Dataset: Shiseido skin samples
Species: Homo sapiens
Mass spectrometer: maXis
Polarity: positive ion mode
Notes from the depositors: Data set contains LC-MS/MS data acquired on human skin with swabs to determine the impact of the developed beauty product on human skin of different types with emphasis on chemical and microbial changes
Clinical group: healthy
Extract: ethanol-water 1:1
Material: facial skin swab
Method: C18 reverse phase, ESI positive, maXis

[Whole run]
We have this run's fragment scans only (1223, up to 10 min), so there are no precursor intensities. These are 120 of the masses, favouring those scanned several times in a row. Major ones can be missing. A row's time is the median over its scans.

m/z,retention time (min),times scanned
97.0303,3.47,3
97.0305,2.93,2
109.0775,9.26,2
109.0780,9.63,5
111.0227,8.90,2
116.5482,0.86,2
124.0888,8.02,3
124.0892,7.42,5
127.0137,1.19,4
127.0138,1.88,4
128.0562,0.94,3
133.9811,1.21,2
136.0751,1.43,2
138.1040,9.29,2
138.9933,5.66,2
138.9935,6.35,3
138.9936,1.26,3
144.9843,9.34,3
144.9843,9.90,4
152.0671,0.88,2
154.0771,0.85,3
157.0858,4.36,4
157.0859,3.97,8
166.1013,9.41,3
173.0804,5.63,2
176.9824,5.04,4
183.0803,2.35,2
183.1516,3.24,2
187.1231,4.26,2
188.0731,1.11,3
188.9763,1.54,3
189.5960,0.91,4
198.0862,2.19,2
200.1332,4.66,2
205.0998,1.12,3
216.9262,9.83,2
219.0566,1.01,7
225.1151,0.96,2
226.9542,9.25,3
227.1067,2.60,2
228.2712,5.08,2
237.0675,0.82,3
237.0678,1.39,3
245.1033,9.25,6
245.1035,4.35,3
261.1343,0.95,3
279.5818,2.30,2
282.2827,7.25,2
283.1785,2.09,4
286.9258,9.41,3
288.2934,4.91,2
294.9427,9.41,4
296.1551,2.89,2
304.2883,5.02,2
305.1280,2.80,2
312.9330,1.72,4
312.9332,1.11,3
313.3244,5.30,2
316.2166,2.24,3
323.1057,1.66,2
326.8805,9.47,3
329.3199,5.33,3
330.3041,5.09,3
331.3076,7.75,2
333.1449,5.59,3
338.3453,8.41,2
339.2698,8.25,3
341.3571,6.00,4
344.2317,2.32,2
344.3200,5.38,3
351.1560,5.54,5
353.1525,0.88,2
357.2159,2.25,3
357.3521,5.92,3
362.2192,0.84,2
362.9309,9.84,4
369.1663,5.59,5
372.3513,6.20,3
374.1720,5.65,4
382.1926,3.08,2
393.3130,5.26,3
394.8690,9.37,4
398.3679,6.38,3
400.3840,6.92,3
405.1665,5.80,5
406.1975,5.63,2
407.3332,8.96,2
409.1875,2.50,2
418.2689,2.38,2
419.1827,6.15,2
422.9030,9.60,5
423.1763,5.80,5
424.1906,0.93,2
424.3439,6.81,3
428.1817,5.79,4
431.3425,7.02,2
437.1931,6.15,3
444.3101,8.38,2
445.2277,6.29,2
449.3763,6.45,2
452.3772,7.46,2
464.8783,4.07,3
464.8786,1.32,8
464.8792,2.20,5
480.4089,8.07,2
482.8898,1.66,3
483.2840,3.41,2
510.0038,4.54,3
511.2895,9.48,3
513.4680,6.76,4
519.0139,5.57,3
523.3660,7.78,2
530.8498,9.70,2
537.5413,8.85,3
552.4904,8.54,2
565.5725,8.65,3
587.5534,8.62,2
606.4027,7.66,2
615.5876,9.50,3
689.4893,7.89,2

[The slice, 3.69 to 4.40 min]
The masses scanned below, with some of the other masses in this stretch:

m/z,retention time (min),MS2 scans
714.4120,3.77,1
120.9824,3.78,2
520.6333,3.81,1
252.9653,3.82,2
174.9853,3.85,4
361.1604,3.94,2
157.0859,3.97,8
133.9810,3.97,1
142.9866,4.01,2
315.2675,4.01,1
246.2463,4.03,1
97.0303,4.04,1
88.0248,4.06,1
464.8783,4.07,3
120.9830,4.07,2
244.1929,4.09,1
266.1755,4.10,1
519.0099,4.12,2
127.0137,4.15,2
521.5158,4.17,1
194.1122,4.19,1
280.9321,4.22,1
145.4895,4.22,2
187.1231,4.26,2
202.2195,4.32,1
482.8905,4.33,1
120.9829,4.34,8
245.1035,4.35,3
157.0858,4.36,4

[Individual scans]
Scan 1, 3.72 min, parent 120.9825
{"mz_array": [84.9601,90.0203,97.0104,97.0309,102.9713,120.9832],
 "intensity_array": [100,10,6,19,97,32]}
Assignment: Reads as inorganic or metal-containing ion. This scan alone may not settle the call. Confidence 0.69.

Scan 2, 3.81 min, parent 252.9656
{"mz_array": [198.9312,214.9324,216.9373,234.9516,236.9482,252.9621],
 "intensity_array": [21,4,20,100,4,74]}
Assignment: Reads as inorganic or metal-containing ion. Confidence 0.80.

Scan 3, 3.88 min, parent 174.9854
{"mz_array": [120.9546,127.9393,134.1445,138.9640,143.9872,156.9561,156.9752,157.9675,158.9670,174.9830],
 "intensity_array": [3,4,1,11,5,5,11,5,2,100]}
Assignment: Reads as inorganic or metal-containing ion. Confidence 0.80.

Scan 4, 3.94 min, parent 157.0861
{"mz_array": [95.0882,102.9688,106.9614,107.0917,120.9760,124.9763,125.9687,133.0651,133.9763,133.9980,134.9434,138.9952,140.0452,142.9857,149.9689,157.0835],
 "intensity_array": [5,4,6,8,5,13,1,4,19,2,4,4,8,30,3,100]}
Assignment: Reads as inorganic or metal-containing ion. This scan alone may not settle the call. Confidence 0.73.

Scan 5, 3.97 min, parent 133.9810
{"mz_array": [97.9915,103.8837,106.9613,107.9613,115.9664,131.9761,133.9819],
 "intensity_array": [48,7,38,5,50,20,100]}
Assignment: Reads as inorganic or metal-containing ion. Confidence 0.80.

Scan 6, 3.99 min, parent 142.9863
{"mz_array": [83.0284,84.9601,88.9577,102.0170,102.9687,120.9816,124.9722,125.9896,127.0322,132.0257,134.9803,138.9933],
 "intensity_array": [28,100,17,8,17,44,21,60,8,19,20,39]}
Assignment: Reads as inorganic or metal-containing ion. Confidence 0.80.

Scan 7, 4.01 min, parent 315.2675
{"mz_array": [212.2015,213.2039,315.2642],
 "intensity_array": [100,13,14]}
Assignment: Tentatively 2-[3-(decanoylamino)propyl-dimethylazaniumyl]acetate, CCCCCCCCCC(=O)NCCC[N+](C)(C)CC(=O)[O-] (C17H34N2O3, [M+H]+). Confidence 0.54.
Ranked candidates for C17H34N2O3 [M+H]+:
  2-[3-(decanoylamino)propyl-dimethylazaniumyl]acetate, CCCCCCCCCC(=O)NCCC[N+](C)(C)CC(=O)[O-]: 54%
  other: 46%
Peak assignments:
  m/z 212.2015 C13H26NO+ (loss of C4H9NO2)
  m/z 315.2642 C17H35N2O3+ (precursor)

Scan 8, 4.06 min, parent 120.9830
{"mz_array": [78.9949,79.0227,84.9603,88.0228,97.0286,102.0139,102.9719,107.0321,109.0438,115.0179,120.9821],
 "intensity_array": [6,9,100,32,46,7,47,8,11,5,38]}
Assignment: Mass differences fit H2O to 102.9719.

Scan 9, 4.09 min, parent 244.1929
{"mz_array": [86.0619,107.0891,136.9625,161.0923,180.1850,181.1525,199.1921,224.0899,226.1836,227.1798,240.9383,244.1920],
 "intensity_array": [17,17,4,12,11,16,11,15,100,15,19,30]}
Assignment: Ion formula C13H26NO3+; adduct and structure open. This scan alone may not settle the call.

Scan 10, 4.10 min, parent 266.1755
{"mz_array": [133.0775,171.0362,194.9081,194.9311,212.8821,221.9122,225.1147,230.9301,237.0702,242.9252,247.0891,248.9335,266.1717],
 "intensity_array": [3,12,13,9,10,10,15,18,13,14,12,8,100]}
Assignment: Tentative composition C13H25NNaO3+. Another ion of the same compound would help confirm this. Much of the strong signal is not assigned to this ion.

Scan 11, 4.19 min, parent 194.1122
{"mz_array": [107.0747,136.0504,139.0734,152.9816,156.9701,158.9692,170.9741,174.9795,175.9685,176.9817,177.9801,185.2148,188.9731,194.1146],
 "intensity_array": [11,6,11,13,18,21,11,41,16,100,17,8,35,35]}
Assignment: Reads as inorganic or metal-containing ion. This scan alone may not settle the call. Confidence 0.70.

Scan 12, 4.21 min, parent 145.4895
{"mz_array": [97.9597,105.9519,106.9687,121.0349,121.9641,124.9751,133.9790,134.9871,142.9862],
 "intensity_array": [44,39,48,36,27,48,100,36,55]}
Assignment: Reads as inorganic or metal-containing ion. This scan alone may not settle the call. Confidence 0.63.

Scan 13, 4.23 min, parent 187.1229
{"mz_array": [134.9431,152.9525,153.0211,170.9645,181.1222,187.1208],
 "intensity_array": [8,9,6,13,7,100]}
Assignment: Tentative composition C10H16N2Na+. Another ion of the same compound would help confirm this.

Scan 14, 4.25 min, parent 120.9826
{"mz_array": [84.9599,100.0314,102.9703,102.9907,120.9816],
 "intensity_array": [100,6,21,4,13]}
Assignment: Reads as inorganic or metal-containing ion. This scan alone may not settle the call. Confidence 0.73.

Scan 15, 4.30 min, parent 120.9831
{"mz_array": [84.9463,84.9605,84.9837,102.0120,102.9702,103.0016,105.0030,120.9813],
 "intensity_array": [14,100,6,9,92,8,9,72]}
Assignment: Reads as inorganic or metal-containing ion. This scan alone may not settle the call. Confidence 0.68.

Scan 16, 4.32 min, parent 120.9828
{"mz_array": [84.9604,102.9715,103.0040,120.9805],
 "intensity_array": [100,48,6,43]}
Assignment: Reads as inorganic or metal-containing ion. This scan alone may not settle the call. Confidence 0.62.

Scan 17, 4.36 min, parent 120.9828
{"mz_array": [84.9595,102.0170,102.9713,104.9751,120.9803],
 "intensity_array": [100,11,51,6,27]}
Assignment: Reads as inorganic or metal-containing ion. This scan alone may not settle the call. Confidence 0.71.

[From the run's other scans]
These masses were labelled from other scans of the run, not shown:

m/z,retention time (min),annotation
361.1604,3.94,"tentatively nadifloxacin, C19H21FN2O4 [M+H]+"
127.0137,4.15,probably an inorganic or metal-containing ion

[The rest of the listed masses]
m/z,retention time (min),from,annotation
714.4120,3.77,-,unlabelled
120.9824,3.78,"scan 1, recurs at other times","probably an inorganic or metal-containing ion (perhaps background, or a peak's tail)"
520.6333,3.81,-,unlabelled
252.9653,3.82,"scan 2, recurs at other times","probably an inorganic or metal-containing ion (perhaps background, or a peak's tail)"
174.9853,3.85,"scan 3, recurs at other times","probably an inorganic or metal-containing ion (perhaps background, or a peak's tail)"
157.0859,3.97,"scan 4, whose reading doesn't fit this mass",unlabelled
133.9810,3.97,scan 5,probably an inorganic or metal-containing ion
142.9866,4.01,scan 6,probably an inorganic or metal-containing ion
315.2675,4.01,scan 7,"tentatively 2-[3-(decanoylamino)propyl-dimethylazaniumyl]acetate, C17H34N2O3 [M+H]+, usually a lab contaminant"
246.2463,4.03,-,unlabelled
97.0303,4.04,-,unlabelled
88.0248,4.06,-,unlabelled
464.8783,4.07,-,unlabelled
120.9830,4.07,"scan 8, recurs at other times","unlabelled (perhaps background, or a peak's tail)"
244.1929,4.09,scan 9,probably C13H26NO3+
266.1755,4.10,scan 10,tentatively C13H25NNaO3+ (the spectrum may be mixed)
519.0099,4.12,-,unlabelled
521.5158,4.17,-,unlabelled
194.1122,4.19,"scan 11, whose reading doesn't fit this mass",unlabelled
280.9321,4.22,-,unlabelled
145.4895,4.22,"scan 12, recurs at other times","probably an inorganic or metal-containing ion (perhaps background, or a peak's tail)"
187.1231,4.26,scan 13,tentatively C10H16N2Na+
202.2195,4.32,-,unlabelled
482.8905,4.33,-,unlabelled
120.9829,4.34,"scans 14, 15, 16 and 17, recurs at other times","probably an inorganic or metal-containing ion (perhaps background, or a peak's tail)"
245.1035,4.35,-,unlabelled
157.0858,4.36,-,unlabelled